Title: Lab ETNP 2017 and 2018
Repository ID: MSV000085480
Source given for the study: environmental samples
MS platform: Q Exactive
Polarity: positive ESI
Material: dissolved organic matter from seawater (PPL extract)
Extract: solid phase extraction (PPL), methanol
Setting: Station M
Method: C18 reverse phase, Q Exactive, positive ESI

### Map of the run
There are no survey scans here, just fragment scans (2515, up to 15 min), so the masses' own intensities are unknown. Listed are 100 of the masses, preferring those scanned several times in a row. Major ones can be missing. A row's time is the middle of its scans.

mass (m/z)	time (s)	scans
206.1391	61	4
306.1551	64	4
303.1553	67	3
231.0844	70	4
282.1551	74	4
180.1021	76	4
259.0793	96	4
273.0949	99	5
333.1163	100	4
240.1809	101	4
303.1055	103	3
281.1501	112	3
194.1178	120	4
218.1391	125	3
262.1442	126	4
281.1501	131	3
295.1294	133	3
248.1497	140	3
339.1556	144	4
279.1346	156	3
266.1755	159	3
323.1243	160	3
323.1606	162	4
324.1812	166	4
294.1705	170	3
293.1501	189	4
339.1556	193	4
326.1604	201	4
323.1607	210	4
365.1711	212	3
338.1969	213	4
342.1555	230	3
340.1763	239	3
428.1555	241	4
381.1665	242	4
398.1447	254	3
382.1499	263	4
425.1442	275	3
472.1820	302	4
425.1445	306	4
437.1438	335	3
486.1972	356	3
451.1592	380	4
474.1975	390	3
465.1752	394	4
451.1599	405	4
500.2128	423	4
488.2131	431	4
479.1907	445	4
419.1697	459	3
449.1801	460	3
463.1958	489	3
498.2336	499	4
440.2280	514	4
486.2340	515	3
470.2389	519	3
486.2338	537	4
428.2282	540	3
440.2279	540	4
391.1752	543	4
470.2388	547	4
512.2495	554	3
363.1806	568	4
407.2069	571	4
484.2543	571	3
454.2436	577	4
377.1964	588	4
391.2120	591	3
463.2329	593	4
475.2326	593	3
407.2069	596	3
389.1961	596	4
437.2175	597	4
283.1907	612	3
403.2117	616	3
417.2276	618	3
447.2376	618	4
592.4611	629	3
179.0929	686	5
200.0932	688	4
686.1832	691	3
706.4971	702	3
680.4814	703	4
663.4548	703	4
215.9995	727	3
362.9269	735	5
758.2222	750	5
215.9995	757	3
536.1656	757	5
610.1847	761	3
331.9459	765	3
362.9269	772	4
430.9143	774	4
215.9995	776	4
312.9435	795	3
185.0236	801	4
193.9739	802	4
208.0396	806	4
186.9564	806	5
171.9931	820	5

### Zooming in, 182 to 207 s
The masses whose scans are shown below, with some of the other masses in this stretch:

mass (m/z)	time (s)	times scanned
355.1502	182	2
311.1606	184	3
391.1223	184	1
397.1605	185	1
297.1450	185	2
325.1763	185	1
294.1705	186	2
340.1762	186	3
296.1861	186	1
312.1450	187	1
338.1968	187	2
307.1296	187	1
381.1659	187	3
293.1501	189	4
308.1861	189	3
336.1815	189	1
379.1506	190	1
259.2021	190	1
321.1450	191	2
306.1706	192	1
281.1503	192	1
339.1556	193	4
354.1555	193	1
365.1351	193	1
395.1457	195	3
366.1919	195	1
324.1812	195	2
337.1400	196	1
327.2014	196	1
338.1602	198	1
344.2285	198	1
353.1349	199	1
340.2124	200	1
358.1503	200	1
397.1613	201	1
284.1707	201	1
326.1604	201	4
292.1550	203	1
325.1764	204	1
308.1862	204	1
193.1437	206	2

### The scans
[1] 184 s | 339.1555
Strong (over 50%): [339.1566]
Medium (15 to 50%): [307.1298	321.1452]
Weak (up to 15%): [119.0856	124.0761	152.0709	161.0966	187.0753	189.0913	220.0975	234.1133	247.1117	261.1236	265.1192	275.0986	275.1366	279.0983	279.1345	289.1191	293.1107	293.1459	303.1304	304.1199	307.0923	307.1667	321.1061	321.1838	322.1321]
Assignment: Composition C16H23N2O6+; not identified further.
Ranked candidates for C16H22N2O6 [M+H]+: Pyriferine b, C=C1CCC(OC)C(=O)C1=C(O)C1(C)NC(=O)CCC(N)C(=O)O1, p=12%; something else, p=88%
Assigned peaks: 119.0856 = C9H11+; 124.0761 = C7H10NO+; 152.0709 = C8H10NO2+; 161.0966 = C11H13O+; 187.0753 = C12H11O2+; 189.0913 = C12H13O2+; 220.0975 = C12H14NO3+; 234.1133 = C13H16NO3+; 261.1236 = C14H17N2O3+; 265.1192 = C13H17N2O4+; 279.0983 = C13H15N2O5+; 279.1345 = C14H19N2O4+; 289.1191 = C15H17N2O4+; 307.1298 = C15H19N2O5+; 321.1452 = C16H21N2O5+; 339.1566 = precursor

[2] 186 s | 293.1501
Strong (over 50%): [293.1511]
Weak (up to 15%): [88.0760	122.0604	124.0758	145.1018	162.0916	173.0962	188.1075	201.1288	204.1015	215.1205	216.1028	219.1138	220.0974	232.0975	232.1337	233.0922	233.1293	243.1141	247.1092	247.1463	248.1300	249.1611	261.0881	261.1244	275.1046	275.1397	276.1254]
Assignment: Ion formula probably C15H21N2O4+. Possibly formed in the source.
Assigned peaks: 88.0760 = C4H10NO+; 122.0604 = C7H8NO+; 124.0758 = C7H10NO+; 145.1018 = C11H13+; 162.0916 = C10H12NO+; 173.0962 = C12H13O+; 188.1075 = C12H14NO+; 204.1015 = C12H14NO2+; 216.1028 = C13H14NO2+; 219.1138 = C12H15N2O2+; 220.0974 = C12H14NO3+; 232.0975 = C13H14NO3+; 232.1337 = C14H18NO2+; 233.0922 = C12H13N2O3+; 233.1293 = C13H17N2O2+; 243.1141 = C14H15N2O2+; 249.1611 = C14H21N2O2+; 261.1244 = C14H17N2O3+; 275.1397 = C15H19N2O3+; 293.1511 = precursor

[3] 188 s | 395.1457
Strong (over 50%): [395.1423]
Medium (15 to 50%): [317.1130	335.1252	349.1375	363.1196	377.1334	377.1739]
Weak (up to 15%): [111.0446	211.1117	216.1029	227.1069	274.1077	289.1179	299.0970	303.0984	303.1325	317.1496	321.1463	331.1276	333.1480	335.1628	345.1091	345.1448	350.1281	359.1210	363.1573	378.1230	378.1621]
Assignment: Precursor loses CH4O to 363.1196, C2H4O2 to 335.1252, C2H2O3 to 321.1463. Fragments with one fitting formula: 111.0446 C6H7O2+.

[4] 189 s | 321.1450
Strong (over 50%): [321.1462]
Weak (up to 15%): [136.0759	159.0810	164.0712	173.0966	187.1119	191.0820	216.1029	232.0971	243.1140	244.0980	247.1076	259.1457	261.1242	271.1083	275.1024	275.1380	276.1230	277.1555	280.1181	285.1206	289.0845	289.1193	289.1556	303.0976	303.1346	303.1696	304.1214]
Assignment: Composition C16H21N2O5+; not identified further.
Assigned peaks: 136.0759 = C8H10NO+; 159.0810 = C11H11O+; 164.0712 = C9H10NO2+; 173.0966 = C12H13O+; 187.1119 = C13H15O+; 191.0820 = C10H11N2O2+; 216.1029 = C13H14NO2+; 232.0971 = C13H14NO3+; 243.1140 = C14H15N2O2+; 244.0980 = C14H14NO3+; 247.1076 = C13H15N2O3+; 261.1242 = C14H17N2O3+; 271.1083 = C15H15N2O3+; 275.1024 = C14H15N2O4+; 276.1230 = C15H18NO4+; 277.1555 = C15H21N2O3+; 280.1181 = C14H18NO5+; 289.1193 = C15H17N2O4+; 303.1346 = C16H19N2O4+; 321.1462 = precursor

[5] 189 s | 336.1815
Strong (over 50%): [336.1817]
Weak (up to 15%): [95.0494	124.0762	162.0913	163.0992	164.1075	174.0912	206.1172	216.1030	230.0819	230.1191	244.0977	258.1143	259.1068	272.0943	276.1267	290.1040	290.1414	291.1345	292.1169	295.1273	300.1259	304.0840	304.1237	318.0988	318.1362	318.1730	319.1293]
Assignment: Ion formula probably C18H26NO5+. A better scan would help confirm this.

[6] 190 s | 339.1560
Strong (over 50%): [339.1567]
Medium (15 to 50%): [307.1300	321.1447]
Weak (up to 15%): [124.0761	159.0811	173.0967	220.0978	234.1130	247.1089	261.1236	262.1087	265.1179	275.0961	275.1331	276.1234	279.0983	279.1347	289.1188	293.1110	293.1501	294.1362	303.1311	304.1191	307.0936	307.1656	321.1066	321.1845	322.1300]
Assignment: Composition C16H23N2O6+; not identified further.
Assigned peaks: 124.0761 = C7H10NO+; 159.0811 = C11H11O+; 173.0967 = C12H13O+; 220.0978 = C12H14NO3+; 234.1130 = C13H16NO3+; 247.1089 = C13H15N2O3+; 261.1236 = C14H17N2O3+; 262.1087 = C14H16NO4+; 265.1179 = C13H17N2O4+; 276.1234 = C15H18NO4+; 279.0983 = C13H15N2O5+; 279.1347 = C14H19N2O4+; 289.1188 = C15H17N2O4+; 293.1501 = C15H21N2O4+; 304.1191 = C16H18NO5+; 307.1300 = C15H19N2O5+; 321.1447 = C16H21N2O5+; 322.1300 = C16H20NO6+; 339.1567 = precursor

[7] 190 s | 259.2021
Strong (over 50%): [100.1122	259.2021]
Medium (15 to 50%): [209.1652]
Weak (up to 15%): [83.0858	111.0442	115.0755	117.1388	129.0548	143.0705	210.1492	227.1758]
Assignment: C13H27N2O3+; most likely C13H26N2O3 as [M+H]+. No structure assigned. Class: Fatty Acyls.
Ranked candidates for C13H26N2O3 [M+H]+: methyl 6-(6-aminohexylamino)-6-oxohexanoate, COC(=O)CCCCC(=O)NCCCCCCN, p=45%; 7-(6-aminohexylamino)-7-oxoheptanoic acid, NCCCCCCNC(=O)CCCCCC(=O)O, p=18%; something else, p=37%
Assigned peaks: 83.0858 = C6H11+; 100.1122 = C6H14N+; 111.0442 = C6H7O2+; 117.1388 = C6H17N2+; 209.1652 = C12H21N2O+; 210.1492 = C12H20NO2+; 227.1758 = C12H23N2O2+; 259.2021 = precursor

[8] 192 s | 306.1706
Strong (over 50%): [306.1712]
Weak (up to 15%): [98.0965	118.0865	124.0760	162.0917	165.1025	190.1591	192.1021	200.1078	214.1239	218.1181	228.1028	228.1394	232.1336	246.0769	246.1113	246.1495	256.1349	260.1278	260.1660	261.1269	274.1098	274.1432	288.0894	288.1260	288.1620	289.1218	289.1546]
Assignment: Ion formula probably C17H24NO4+.

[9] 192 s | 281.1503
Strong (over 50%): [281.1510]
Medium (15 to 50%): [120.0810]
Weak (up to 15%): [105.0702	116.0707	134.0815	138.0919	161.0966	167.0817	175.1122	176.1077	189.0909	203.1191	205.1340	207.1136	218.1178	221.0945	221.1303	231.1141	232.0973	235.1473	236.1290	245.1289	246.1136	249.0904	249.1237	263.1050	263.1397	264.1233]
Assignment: Composition C14H21N2O4+; not identified further. Class: Carboxylic acids and derivatives.
Assigned peaks: 105.0702 = C8H9+; 116.0707 = C5H10NO2+; 120.0810 = C8H10N+; 134.0815 = C5H12NO3+; 138.0919 = C8H12NO+; 161.0966 = C11H13O+; 167.0817 = C8H11N2O2+; 175.1122 = C12H15O+; 176.1077 = C11H14NO+; 189.0909 = C12H13O2+; 203.1191 = C12H15N2O+; 205.1340 = C12H17N2O+; 207.1136 = C11H15N2O2+; 218.1178 = C13H16NO2+; 231.1141 = C13H15N2O2+; 232.0973 = C13H14NO3+; 236.1290 = C13H18NO3+; 245.1289 = C14H17N2O2+; 246.1136 = C14H16NO3+; 249.1237 = C13H17N2O3+; 263.1397 = C14H19N2O3+; 264.1233 = C14H18NO4+; 281.1510 = precursor

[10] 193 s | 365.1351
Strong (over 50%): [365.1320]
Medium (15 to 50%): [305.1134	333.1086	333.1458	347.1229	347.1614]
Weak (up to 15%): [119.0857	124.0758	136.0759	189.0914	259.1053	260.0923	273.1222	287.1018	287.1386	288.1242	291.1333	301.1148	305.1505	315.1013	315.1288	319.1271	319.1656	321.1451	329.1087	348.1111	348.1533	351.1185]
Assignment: Ion formula probably C17H21N2O7+. This ion alone may not settle the call.
Assigned peaks: 119.0857 = C9H11+; 124.0758 = C7H10NO+; 136.0759 = C8H10NO+; 189.0914 = C12H13O2+; 259.1053 = C11H17NO6+•; 260.0923 = C14H14NO4+; 287.1386 = C16H19N2O3+; 288.1242 = C16H18NO4+; 291.1333 = C15H19N2O4+; 305.1134 = C15H17N2O5+; 321.1451 = C16H21N2O5+; 333.1086 = C16H17N2O6+; 351.1185 = C16H19N2O7+; 365.1320 = precursor

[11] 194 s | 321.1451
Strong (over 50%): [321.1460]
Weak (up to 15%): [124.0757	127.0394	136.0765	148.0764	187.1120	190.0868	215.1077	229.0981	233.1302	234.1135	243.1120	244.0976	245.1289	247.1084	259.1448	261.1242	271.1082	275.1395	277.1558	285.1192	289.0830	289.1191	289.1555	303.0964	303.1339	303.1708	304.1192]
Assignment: Composition C16H21N2O5+; not identified further.
Assigned peaks: 124.0757 = C7H10NO+; 127.0394 = C6H7O3+; 136.0765 = C8H10NO+; 148.0764 = C9H10NO+; 187.1120 = C13H15O+; 190.0868 = C11H12NO2+; 215.1077 = C14H15O2+; 229.0981 = C13H13N2O2+; 234.1135 = C13H16NO3+; 244.0976 = C14H14NO3+; 245.1289 = C14H17N2O2+; 247.1084 = C13H15N2O3+; 259.1448 = C15H19N2O2+; 261.1242 = C14H17N2O3+; 271.1082 = C15H15N2O3+; 275.1395 = C15H19N2O3+; 277.1558 = C15H21N2O3+; 289.1191 = C15H17N2O4+; 303.1339 = C16H19N2O4+; 304.1192 = C16H18NO5+; 321.1460 = precursor

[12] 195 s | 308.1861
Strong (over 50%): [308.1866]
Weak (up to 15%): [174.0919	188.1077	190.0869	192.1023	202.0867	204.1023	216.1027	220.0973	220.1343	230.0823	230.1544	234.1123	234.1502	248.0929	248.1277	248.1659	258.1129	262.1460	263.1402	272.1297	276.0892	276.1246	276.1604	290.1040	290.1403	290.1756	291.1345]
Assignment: Ion formula probably C17H26NO4+.

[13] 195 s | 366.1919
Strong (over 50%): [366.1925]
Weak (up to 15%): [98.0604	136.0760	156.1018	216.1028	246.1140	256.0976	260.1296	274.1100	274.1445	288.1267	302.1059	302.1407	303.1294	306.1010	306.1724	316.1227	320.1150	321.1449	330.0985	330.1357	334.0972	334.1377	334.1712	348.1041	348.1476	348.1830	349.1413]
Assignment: Fragments with one fitting formula: 136.0760 C8H10NO+, 98.0604 C5H8NO+. Commonly read as 136.0760 (tyrosine immonium), though other structures fit.

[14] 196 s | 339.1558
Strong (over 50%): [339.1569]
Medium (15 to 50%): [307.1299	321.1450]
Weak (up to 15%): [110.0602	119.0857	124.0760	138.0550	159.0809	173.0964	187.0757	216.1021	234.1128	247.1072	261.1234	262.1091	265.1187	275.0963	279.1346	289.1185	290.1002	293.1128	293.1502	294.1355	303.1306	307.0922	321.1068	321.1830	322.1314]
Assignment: Composition C16H23N2O6+; not identified further.
Assigned peaks: 110.0602 = C6H8NO+; 119.0857 = C9H11+; 124.0760 = C7H10NO+; 138.0550 = C7H8NO2+; 159.0809 = C11H11O+; 173.0964 = C12H13O+; 187.0757 = C12H11O2+; 216.1021 = C13H14NO2+; 234.1128 = C13H16NO3+; 247.1072 = C13H15N2O3+; 261.1234 = C14H17N2O3+; 265.1187 = C13H17N2O4+; 279.1346 = C14H19N2O4+; 289.1185 = C15H17N2O4+; 293.1128 = C14H17N2O5+; 293.1502 = C15H21N2O4+; 307.1299 = C15H19N2O5+; 321.1450 = C16H21N2O5+; 339.1569 = precursor

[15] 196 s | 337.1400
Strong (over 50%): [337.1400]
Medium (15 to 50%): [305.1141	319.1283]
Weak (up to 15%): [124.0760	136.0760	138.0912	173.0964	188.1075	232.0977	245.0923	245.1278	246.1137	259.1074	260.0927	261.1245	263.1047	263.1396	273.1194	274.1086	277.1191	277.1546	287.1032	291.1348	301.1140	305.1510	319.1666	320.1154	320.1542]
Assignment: Ion formula probably C16H21N2O6+.
Assigned peaks: 124.0760 = C7H10NO+; 136.0760 = C8H10NO+; 138.0912 = C8H12NO+; 173.0964 = C12H13O+; 188.1075 = C12H14NO+; 232.0977 = C13H14NO3+; 245.0923 = C13H13N2O3+; 246.1137 = C14H16NO3+; 259.1074 = C14H15N2O3+; 260.0927 = C14H14NO4+; 261.1245 = C14H17N2O3+; 263.1396 = C14H19N2O3+; 274.1086 = C15H16NO4+; 277.1191 = C14H17N2O4+; 287.1032 = C15H15N2O4+; 291.1348 = C15H19N2O4+; 305.1141 = C15H17N2O5+; 319.1283 = C16H19N2O5+; 337.1400 = precursor

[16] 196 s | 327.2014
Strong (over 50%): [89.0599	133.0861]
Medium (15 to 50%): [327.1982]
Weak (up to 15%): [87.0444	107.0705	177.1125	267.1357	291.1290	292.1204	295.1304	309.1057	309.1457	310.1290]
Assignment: [M+H]+ of C14H30O8; a weak lead is heptaethylene glycol, OCCOCCOCCOCCOCCOCCOCCO or something close to it.
Ranked candidates for C14H30O8 [M+H]+: heptaethylene glycol, OCCOCCOCCOCCOCCOCCOCCO, p=14%; something else, p=86%
Assigned peaks: 89.0599 = C4H9O2+; 133.0861 = C6H13O3+; 177.1125 = C8H17O4+; 327.1982 = precursor

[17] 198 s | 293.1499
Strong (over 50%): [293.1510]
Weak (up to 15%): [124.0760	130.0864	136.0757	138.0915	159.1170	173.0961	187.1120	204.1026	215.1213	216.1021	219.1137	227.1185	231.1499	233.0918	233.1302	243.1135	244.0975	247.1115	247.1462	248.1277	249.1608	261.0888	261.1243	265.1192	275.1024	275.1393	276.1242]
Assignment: Composition C15H21N2O4+; not identified further.
Ranked candidates for C15H20N2O4 [M+H]+: Epiderstatin, CC1CC(C)C(O)=NC1=CC(=O)CC1CC(=O)N=C(O)C1, p=6%; Bripiodionen, CC(C)C1OC(=C2C(=O)C(CC(N)=O)N=C2O)C=CC1C, p=6%; something else, p=88%
Assigned peaks: 124.0760 = C7H10NO+; 130.0864 = C6H12NO2+; 136.0757 = C8H10NO+; 138.0915 = C8H12NO+; 159.1170 = C12H15+; 173.0961 = C12H13O+; 187.1120 = C13H15O+; 204.1026 = C12H14NO2+; 216.1021 = C13H14NO2+; 219.1137 = C12H15N2O2+; 227.1185 = C14H15N2O+; 231.1499 = C14H19N2O+; 233.0918 = C12H13N2O3+; 243.1135 = C14H15N2O2+; 244.0975 = C14H14NO3+; 248.1277 = C14H18NO3+; 249.1608 = C14H21N2O2+; 261.1243 = C14H17N2O3+; 265.1192 = C13H17N2O4+; 275.1393 = C15H19N2O3+; 276.1242 = C15H18NO4+; 293.1510 = precursor

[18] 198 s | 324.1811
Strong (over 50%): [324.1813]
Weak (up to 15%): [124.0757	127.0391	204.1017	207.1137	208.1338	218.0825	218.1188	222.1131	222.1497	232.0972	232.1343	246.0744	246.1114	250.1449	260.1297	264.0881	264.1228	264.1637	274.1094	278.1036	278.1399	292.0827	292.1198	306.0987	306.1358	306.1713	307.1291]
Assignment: Reads as calcium adduct ion (CaC11H30N3O5+).

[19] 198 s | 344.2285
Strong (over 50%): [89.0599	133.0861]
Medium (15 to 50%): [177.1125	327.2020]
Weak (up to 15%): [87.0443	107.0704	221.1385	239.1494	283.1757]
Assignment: Appears at about the same time as scan 16, and the two masses fit one molecule, C14H30O8, as [M+H]+ there and [M+NH4]+ here. [M+NH4]+ of C14H30O8: heptaethylene glycol, OCCOCCOCCOCCOCCOCCOCCO. Class: Organooxygen compounds.
Ranked candidates for C14H30O8 [M+NH4]+: heptaethylene glycol, OCCOCCOCCOCCOCCOCCOCCO, p=96%; something else, p=4%
Assigned peaks: 89.0599 = C4H9O2+ from *CCOCCO; 133.0861 = C6H13O3+ from *CCOCCOCCO; 177.1125 = C8H17O4+ from *CCOCCOCCOCCO; 327.2020 = C14H31O8+

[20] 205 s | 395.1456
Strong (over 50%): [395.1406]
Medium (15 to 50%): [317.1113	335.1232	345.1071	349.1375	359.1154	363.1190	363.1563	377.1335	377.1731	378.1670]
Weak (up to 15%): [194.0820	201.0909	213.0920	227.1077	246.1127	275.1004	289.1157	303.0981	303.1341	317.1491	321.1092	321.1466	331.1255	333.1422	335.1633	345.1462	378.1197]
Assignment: C18H23N2O8+; most likely C18H22N2O8 as [M+H]+. No structure assigned.
Assigned peaks: 194.0820 = C10H12NO3+; 201.0909 = C13H13O2+; 213.0920 = C14H13O2+; 227.1077 = C15H15O2+; 246.1127 = C14H16NO3+; 275.1004 = C11H17NO7+•; 289.1157 = C12H19NO7+•; 303.0981 = C15H15N2O5+; 303.1341 = C16H19N2O4+; 317.1113 = C13H19NO8+•; 317.1491 = C17H21N2O4+; 321.1092 = C15H17N2O6+; 331.1255 = C14H21NO8+•; 335.1232 = C16H19N2O6+; 363.1190 = C17H19N2O7+; 378.1197 = C18H20NO8+

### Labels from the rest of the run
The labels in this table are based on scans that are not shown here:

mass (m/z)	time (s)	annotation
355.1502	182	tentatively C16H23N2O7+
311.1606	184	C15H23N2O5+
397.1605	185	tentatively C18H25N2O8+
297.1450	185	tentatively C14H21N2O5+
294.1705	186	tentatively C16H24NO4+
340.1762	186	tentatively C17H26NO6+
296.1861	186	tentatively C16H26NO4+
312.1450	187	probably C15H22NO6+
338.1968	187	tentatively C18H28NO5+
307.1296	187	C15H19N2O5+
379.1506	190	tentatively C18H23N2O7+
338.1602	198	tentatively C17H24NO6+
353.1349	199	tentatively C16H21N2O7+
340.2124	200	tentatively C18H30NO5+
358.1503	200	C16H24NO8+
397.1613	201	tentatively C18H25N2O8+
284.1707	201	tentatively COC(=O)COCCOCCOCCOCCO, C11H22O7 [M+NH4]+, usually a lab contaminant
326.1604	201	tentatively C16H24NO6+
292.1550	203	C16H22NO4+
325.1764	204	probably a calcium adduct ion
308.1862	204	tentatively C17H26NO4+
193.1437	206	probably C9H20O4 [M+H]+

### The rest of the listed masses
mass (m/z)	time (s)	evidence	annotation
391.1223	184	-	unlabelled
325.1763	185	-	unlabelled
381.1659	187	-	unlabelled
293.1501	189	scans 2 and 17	tentatively C15H21N2O4+
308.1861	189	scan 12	tentatively C17H26NO4+
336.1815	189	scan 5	tentatively C18H26NO5+
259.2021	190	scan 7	probably C13H26N2O3 [M+H]+
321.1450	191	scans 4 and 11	C16H21N2O5+
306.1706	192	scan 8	tentatively C17H24NO4+
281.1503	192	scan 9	C14H21N2O4+
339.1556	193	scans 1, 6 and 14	C16H23N2O6+
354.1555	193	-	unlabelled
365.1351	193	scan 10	tentatively C17H21N2O7+
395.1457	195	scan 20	probably C18H22N2O8 [M+H]+
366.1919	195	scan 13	unlabelled
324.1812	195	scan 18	probably a calcium adduct ion
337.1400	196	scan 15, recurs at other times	tentatively C16H21N2O6+ (perhaps background, or a peak's tail)
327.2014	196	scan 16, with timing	probably [M+H]+ of the molecule that gives 344.2285 (heptaethylene glycol), usually a lab contaminant
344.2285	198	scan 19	heptaethylene glycol, C14H30O8 [M+NH4]+, usually a lab contaminant

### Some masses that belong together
- At 198 s, 2 masses probably come from one molecule, heptaethylene glycol (C14H30O8), usually a lab contaminant: 344.2285 [M+NH4]+ and 327.2014 [M+H]+.